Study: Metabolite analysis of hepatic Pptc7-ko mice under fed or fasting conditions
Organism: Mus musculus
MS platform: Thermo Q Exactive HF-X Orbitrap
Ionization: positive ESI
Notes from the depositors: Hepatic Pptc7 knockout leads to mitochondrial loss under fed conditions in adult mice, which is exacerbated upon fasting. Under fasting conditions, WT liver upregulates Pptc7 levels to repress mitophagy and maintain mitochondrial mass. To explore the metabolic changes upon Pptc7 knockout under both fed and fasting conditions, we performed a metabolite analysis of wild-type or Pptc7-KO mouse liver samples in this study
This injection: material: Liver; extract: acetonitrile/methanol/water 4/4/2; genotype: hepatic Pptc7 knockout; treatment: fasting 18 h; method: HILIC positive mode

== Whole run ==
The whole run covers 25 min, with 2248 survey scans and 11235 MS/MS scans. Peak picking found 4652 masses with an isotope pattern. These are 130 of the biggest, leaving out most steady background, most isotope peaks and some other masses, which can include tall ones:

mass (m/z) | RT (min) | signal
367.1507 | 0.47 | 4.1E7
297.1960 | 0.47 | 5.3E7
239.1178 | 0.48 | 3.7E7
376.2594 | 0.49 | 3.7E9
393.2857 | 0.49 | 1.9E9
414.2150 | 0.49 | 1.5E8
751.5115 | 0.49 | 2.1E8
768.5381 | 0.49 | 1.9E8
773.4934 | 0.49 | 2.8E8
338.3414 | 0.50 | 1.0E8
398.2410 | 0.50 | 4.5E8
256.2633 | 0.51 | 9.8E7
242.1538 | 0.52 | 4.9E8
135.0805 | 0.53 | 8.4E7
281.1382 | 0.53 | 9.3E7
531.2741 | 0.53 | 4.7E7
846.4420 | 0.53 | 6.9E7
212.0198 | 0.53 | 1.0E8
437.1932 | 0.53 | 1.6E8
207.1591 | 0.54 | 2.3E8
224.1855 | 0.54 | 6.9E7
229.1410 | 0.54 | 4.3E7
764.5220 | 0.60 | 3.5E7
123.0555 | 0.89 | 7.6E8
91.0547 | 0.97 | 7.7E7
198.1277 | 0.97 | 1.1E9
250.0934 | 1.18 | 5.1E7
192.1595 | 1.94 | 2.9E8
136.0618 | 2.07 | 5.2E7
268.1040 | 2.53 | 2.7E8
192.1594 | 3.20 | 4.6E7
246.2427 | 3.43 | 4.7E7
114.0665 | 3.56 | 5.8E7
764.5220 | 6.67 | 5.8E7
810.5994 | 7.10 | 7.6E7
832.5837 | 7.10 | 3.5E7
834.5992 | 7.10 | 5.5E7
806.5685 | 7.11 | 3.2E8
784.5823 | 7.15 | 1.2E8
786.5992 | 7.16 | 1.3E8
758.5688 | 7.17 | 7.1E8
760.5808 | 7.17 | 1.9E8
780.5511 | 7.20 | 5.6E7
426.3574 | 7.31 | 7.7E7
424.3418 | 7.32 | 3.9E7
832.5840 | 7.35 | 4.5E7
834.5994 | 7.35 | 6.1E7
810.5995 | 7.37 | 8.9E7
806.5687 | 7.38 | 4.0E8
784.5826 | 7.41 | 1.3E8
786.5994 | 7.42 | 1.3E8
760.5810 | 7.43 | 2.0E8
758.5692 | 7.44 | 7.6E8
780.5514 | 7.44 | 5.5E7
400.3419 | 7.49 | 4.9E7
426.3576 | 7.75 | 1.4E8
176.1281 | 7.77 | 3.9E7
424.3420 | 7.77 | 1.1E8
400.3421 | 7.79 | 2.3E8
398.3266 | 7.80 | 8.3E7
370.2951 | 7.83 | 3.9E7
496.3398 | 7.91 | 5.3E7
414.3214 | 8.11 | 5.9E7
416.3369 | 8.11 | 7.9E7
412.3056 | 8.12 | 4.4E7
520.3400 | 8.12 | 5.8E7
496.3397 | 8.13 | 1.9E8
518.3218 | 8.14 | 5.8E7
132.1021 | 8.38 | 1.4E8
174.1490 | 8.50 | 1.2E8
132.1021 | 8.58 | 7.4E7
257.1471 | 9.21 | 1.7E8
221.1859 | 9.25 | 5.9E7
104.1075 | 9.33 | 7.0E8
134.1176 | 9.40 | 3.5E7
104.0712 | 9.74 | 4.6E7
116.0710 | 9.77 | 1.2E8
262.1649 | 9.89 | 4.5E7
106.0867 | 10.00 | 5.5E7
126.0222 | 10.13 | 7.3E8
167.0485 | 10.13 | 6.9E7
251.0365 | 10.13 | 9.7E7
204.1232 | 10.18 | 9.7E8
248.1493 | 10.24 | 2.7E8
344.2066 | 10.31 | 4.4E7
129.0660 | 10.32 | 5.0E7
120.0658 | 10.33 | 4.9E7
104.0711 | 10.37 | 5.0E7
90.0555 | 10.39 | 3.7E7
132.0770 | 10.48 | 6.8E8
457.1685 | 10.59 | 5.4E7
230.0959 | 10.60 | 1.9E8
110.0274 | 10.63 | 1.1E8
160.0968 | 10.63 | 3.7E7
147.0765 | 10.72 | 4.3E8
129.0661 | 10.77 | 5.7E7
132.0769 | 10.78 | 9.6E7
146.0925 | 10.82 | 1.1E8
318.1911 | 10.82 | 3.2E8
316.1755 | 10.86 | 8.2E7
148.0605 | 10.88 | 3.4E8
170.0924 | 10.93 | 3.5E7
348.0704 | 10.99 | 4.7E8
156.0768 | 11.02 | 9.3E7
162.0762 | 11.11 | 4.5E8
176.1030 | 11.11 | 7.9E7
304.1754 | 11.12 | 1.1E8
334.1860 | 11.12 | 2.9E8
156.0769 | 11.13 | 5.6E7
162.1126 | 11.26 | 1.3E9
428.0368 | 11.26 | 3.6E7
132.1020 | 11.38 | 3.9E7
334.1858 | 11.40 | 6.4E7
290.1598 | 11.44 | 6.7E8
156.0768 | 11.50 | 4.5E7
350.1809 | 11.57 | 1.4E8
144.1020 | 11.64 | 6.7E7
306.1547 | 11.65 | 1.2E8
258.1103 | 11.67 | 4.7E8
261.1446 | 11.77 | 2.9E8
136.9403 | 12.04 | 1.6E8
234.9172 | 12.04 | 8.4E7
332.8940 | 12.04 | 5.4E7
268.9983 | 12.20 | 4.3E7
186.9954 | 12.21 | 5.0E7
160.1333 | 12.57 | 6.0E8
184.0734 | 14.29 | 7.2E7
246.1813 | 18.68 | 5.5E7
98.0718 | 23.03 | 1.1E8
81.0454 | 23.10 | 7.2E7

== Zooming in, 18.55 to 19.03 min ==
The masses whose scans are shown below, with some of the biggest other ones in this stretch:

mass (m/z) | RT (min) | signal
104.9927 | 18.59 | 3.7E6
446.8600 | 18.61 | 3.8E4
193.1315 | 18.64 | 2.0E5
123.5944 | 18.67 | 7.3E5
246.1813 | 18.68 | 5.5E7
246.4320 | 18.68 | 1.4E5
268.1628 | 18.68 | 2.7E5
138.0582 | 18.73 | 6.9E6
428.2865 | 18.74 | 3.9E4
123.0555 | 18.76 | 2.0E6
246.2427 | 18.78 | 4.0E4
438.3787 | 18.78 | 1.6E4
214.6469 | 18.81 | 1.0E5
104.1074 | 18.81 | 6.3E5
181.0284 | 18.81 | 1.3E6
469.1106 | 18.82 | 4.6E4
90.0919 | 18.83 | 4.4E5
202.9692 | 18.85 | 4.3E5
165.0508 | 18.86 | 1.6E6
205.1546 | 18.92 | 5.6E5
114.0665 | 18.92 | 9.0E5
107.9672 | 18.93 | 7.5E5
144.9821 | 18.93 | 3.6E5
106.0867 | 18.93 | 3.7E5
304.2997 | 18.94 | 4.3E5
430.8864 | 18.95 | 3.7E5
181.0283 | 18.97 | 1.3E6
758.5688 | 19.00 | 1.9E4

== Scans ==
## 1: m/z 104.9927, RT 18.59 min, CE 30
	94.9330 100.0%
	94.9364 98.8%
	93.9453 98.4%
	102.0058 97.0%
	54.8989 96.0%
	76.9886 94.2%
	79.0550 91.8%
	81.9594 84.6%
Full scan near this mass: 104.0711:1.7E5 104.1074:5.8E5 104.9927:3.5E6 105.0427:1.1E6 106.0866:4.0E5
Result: Likely inorganic or metal-containing ion. (p = 0.65)

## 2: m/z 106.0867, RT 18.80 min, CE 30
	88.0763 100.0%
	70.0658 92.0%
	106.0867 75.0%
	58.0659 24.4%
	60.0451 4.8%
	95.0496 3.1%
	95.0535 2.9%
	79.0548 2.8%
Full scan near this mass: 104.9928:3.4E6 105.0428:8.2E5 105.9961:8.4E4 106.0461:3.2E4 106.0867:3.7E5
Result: [M+H]+ of C4H11NO2, probably Diethanolamine, OCCNCCO. (p = 0.72). Likely class: Organonitrogen compounds.
Chance of each structure for C4H11NO2 [M+H]+: Diethanolamine, OCCNCCO, p=0.72; not listed, p=0.28
Peaks: 58.0659 C3H8N+ (loss of CH4O2); 60.0451 C2H6NO+ (loss of C2H6O); 70.0658 C4H8N+ (loss of 2 H2O); 88.0763 C4H10NO+ (loss of H2O); 106.0867 C4H12NO2+ (precursor)

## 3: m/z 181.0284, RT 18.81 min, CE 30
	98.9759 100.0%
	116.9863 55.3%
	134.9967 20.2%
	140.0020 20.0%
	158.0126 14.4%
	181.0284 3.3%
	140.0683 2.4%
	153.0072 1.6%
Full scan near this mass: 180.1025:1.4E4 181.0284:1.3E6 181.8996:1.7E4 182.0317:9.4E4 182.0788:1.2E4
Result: Probably not a sample metabolite as such: calcium adduct ion, CaC6H9N2O2+. (p = 0.89)

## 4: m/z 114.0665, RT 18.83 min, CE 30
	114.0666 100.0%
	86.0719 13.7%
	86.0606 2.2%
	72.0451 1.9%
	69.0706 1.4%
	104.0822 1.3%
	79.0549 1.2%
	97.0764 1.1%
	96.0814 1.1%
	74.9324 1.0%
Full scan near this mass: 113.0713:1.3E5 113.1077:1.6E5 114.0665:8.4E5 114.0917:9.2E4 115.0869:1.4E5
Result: Tentatively Creatinine, CN1CC(=O)NC1=N or a related isomer (C4H7N3O, [M+H]+). (p = 0.53). Likely class: Carboxylic acids and derivatives.
Chance of each structure: Creatinine, CN1CC(=O)NC1=N as [M+H]+, p=0.38; Creatine, CN(CC(=O)O)C(=N)N as [M+H-H2O]+, p=0.07; not listed, p=0.55
Peaks: 72.0451 C3H6NO+ (loss of CH2N2); 86.0719 C3H8N3+ (loss of CO); 114.0666 C4H8N3O+ (precursor)

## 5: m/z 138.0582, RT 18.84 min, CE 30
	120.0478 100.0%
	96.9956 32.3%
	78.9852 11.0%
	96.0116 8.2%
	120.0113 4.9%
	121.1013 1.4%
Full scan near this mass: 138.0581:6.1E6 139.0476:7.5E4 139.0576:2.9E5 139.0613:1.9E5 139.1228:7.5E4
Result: Precursor loses H2O to 120.0478, C3H9N to 78.9852.

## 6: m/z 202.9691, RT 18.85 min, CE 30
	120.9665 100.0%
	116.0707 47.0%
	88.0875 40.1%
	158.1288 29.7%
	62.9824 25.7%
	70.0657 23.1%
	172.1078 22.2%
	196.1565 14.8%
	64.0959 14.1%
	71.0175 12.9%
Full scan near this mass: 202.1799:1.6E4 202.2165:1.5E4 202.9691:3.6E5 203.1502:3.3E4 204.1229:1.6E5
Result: Probably not a sample metabolite as such: salt cluster ion, C2H6O6PNa2+. A better scan would help confirm this. (p = 0.93)

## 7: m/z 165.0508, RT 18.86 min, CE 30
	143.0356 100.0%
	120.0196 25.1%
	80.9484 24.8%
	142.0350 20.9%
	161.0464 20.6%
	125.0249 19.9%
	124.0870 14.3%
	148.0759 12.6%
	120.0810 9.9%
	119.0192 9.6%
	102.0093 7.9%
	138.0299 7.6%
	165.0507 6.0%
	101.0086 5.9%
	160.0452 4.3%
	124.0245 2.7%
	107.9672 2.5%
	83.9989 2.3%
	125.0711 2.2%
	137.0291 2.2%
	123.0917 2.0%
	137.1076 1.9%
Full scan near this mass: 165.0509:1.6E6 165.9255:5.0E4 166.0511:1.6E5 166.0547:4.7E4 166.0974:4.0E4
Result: Probably not a sample metabolite as such: magnesium adduct ion, MgC6H9N2O2+. A better scan would help confirm this. (p = 0.92)

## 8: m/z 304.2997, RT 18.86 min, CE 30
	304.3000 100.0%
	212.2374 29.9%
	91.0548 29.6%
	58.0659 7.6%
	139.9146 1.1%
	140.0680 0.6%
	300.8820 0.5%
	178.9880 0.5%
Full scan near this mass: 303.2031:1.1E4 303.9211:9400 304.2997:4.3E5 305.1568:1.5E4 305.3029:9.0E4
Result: Tentatively Benzododecinium, CCCCCCCCCCCC[N+](C)(C)Cc1ccccc1 or a related isomer (C21H38N, [M]+). (p = 0.53). Likely class: Benzene and substituted derivatives.
Peaks: 58.0659 C3H8N+; 91.0548 C7H7+; 212.2374 C14H30N+ (loss of C7H8); 304.3000 C21H38N+ (precursor)

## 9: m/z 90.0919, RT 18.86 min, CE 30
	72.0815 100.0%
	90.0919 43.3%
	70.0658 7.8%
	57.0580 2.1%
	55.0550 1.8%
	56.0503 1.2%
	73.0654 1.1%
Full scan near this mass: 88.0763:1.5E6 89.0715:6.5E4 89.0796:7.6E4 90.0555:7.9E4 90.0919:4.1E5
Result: Ion C4H12NO+, likely [M+H]+ of C4H11NO; structure open. (p = 0.82).
Chance of each structure for C4H11NO [M+H]+: Dimethylethanolamine, CN(C)CCO, p=0.48; 2-(ethylamino)ethanol, CCNCCO, p=0.04; not listed, p=0.48
Peaks: 72.0815 C4H10N+ (loss of H2O); 90.0919 C4H12NO+ (precursor)

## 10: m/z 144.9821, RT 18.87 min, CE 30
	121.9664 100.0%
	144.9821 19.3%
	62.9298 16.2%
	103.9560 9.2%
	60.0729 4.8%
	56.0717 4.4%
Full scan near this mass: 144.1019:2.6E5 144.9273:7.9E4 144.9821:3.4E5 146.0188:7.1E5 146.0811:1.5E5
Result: Likely inorganic or metal-containing ion. (p = 0.65)

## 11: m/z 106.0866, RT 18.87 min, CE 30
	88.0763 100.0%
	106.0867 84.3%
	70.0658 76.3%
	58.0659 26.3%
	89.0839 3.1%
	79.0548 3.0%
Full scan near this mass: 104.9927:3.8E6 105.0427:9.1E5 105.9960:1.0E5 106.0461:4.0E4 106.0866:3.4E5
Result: [M+H]+ of C4H11NO2, probably Diethanolamine, OCCNCCO. (p = 0.71). Likely class: Organonitrogen compounds.
Chance of each structure for C4H11NO2 [M+H]+: Diethanolamine, OCCNCCO, p=0.71; not listed, p=0.29
Peaks: 58.0659 C3H8N+ (loss of CH4O2); 70.0658 C4H8N+ (loss of 2 H2O); 88.0763 C4H10NO+ (loss of H2O); 106.0867 C4H12NO2+ (precursor)

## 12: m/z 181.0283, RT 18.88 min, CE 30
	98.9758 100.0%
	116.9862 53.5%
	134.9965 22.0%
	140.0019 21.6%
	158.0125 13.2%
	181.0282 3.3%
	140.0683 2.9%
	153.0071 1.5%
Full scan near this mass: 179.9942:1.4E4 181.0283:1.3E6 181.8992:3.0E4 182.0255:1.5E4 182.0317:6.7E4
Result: Probably not a sample metabolite as such: calcium adduct ion, CaC6H9N2O2+. (p = 0.89)

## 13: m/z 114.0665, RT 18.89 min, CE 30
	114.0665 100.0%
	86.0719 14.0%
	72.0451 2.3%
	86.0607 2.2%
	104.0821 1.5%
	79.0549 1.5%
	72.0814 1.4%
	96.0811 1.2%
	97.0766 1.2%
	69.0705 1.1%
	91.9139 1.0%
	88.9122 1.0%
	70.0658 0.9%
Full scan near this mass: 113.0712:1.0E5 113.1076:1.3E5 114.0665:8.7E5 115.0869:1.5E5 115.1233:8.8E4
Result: Tentatively Creatinine, CN1CC(=O)NC1=N or a related isomer (C4H7N3O, [M+H]+). (p = 0.53). Likely class: Carboxylic acids and derivatives.
Chance of each structure: Creatinine, CN1CC(=O)NC1=N as [M+H]+, p=0.38; Creatine, CN(CC(=O)O)C(=N)N as [M+H-H2O]+, p=0.07; not listed, p=0.55
Peaks: 72.0451 C3H6NO+ (loss of CH2N2); 86.0719 C3H8N3+ (loss of CO); 114.0665 C4H8N3O+ (precursor)

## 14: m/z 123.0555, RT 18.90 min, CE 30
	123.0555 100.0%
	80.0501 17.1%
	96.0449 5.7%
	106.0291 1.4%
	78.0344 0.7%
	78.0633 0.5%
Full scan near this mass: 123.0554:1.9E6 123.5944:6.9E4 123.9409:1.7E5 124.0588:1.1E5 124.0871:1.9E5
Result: Tentatively Nicotinamide, NC(=O)c1cccnc1 (C6H6N2O, [M+H]+). (p = 0.64). Likely class: Pyridines and derivatives.
Chance of each structure for C6H6N2O [M+H]+: Nicotinamide, NC(=O)c1cccnc1, p=0.64; not listed, p=0.36
Peaks: 78.0344 C5H4N+ (loss of CH3NO); 80.0501 C5H6N+ (loss of HNCO); 96.0449 C5H6NO+ (loss of HCN); 106.0291 C6H4NO+ (loss of NH3); 123.0555 C6H7N2O+ (precursor)

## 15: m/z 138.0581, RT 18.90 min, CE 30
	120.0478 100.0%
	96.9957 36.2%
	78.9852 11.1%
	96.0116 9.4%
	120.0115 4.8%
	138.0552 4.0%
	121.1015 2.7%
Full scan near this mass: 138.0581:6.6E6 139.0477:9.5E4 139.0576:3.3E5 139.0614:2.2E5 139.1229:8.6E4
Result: Precursor loses H2O to 120.0478, C3H9N to 78.9852.

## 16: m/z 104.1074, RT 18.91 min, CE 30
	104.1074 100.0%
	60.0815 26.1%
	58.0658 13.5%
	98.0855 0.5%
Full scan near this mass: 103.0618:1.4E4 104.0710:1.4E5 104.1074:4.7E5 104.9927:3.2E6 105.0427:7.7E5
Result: [M]+ of C5H14NO, probably Choline, C[N+](C)(C)CCO. (p = 0.87). Likely class: Organonitrogen compounds. A better scan would help confirm this.
Chance of each structure for C5H14NO [M]+: Choline, C[N+](C)(C)CCO, p=0.87; not listed, p=0.13
Peaks: 58.0658 C3H8N+ dimethyliminium; 60.0815 C3H10N+ protonated trimethylamine; 104.1074 C5H14NO+ (precursor)

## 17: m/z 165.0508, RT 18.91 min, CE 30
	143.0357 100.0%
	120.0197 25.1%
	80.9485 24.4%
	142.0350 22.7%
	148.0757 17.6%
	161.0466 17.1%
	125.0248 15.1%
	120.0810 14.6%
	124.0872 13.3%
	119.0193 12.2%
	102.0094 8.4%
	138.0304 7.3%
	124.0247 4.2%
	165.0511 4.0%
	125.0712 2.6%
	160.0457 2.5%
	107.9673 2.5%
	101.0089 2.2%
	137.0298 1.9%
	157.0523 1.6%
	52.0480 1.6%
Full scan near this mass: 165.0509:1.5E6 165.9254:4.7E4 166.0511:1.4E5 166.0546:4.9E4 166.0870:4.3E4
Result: Probably not a sample metabolite as such: magnesium adduct ion, MgC6H9N2O2+. A better scan would help confirm this. (p = 0.92)

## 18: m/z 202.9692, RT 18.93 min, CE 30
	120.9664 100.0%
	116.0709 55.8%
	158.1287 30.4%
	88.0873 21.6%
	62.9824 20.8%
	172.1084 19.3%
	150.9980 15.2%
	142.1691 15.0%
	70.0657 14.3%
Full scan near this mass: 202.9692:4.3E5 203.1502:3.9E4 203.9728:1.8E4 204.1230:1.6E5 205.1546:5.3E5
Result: Probably not a sample metabolite as such: salt cluster ion, C2H6O6PNa2+. (p = 0.95)

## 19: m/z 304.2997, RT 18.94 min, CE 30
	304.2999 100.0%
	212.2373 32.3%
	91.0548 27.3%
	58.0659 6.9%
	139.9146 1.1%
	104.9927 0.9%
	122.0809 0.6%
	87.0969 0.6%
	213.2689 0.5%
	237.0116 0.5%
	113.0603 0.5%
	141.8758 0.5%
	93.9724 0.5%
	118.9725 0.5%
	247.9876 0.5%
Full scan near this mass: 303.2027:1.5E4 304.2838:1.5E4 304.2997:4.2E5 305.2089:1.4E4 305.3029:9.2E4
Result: Tentatively Benzododecinium, CCCCCCCCCCCC[N+](C)(C)Cc1ccccc1 or a related isomer (C21H38N, [M]+). (p = 0.52). Likely class: Benzene and substituted derivatives.
Peaks: 58.0659 C3H8N+; 91.0548 C7H7+; 212.2373 C14H30N+ (loss of C7H8); 304.2999 C21H38N+ (precursor)

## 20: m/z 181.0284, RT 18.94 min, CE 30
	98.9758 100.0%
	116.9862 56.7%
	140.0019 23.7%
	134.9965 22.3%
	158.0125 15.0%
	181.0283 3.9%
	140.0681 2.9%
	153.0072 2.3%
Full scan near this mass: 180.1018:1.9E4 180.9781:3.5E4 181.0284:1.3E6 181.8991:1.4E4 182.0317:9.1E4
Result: Probably not a sample metabolite as such: calcium adduct ion, CaC6H9N2O2+. (p = 0.89)

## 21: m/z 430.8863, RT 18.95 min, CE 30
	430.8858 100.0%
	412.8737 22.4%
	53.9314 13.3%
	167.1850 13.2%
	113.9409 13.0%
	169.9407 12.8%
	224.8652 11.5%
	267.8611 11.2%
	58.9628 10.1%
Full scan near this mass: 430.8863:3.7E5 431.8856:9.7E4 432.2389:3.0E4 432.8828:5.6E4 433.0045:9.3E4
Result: Likely inorganic or metal-containing ion. (p = 0.65)

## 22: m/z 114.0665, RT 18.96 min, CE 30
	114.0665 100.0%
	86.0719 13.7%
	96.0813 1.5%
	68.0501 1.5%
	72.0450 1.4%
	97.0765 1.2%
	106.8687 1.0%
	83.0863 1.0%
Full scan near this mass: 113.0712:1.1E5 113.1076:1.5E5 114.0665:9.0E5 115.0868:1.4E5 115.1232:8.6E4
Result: Tentatively Creatinine, CN1CC(=O)NC1=N or a related isomer (C4H7N3O, [M+H]+). (p = 0.52). Likely class: Carboxylic acids and derivatives.
Chance of each structure: Creatinine, CN1CC(=O)NC1=N as [M+H]+, p=0.37; Creatine, CN(CC(=O)O)C(=N)N as [M+H-H2O]+, p=0.07; not listed, p=0.56
Peaks: 72.0450 C3H6NO+ (loss of CH2N2); 86.0719 C3H8N3+ (loss of CO); 114.0665 C4H8N3O+ (precursor)

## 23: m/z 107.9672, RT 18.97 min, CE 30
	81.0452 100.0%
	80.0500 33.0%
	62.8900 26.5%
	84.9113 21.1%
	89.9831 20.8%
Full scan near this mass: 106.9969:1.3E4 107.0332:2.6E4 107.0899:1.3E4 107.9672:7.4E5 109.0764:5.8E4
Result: No annotation.

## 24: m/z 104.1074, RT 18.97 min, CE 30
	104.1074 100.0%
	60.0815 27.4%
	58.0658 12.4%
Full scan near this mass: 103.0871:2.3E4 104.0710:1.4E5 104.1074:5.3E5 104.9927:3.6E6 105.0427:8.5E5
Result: [M]+ of C5H14NO, probably Choline, C[N+](C)(C)CCO. (p = 0.87). Likely class: Organonitrogen compounds. A better scan would help confirm this.
Chance of each structure for C5H14NO [M]+: Choline, C[N+](C)(C)CCO, p=0.87; not listed, p=0.13
Peaks: 58.0658 C3H8N+ dimethyliminium; 60.0815 C3H10N+ protonated trimethylamine; 104.1074 C5H14NO+ (precursor)

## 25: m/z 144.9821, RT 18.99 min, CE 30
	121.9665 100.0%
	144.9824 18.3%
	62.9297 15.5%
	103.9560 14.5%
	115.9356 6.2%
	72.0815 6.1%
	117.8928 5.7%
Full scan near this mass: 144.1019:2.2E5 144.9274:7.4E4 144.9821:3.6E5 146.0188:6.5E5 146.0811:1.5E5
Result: Likely inorganic or metal-containing ion. (p = 0.80)

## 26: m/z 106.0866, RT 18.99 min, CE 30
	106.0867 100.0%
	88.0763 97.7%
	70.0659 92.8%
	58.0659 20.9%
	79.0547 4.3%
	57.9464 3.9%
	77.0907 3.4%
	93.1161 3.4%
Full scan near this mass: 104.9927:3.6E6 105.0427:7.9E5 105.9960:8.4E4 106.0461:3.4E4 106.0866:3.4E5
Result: Tentatively Diethanolamine, OCCNCCO (C4H11NO2, [M+H]+). (p = 0.61).
Chance of each structure for C4H11NO2 [M+H]+: Diethanolamine, OCCNCCO, p=0.61; not listed, p=0.39
Peaks: 58.0659 C3H8N+ (loss of CH4O2); 70.0659 C4H8N+ (loss of 2 H2O); 88.0763 C4H10NO+ (loss of H2O); 106.0867 C4H12NO2+ (precursor)

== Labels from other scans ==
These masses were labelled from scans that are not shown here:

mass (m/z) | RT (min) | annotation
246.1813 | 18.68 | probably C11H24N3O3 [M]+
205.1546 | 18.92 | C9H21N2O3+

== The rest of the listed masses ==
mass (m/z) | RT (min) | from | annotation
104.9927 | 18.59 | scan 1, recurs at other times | probably an inorganic or metal-containing ion (perhaps background, or a peak's tail)
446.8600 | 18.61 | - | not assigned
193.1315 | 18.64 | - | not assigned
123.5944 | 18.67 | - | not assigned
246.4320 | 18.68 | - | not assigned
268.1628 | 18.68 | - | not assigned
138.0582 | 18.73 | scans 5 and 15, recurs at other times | not assigned (perhaps background, or a peak's tail)
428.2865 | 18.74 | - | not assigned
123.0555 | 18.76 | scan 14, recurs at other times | tentatively Nicotinamide, C6H6N2O [M+H]+ (perhaps background, or a peak's tail)
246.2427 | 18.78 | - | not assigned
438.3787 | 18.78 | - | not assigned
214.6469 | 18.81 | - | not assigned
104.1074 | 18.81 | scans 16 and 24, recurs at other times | likely Choline, C5H14NO [M]+ (perhaps background, or a peak's tail)
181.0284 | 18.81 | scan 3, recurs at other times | probably a calcium adduct ion (perhaps background, or a peak's tail)
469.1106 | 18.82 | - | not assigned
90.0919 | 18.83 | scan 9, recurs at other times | probably C4H11NO [M+H]+ (perhaps background, or a peak's tail)
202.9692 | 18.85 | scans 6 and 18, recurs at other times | probably a salt cluster ion (perhaps background, or a peak's tail)
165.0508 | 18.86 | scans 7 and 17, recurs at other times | probably a magnesium adduct ion (perhaps background, or a peak's tail)
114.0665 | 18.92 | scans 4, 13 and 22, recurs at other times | tentatively Creatinine or an isomer, C4H7N3O [M+H]+ (perhaps background, or a peak's tail)
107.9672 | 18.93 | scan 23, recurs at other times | not assigned (perhaps background, or a peak's tail)
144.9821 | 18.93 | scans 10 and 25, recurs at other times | probably an inorganic or metal-containing ion (perhaps background, or a peak's tail)
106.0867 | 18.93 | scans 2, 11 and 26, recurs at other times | likely Diethanolamine, C4H11NO2 [M+H]+, usually a lab contaminant (perhaps background, or a peak's tail)
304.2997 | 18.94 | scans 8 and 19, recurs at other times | tentatively Benzododecinium or an isomer, C21H38N [M]+, usually a lab contaminant (perhaps background, or a peak's tail)
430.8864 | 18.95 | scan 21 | probably an inorganic or metal-containing ion
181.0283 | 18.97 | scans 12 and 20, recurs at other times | probably a calcium adduct ion (perhaps background, or a peak's tail)
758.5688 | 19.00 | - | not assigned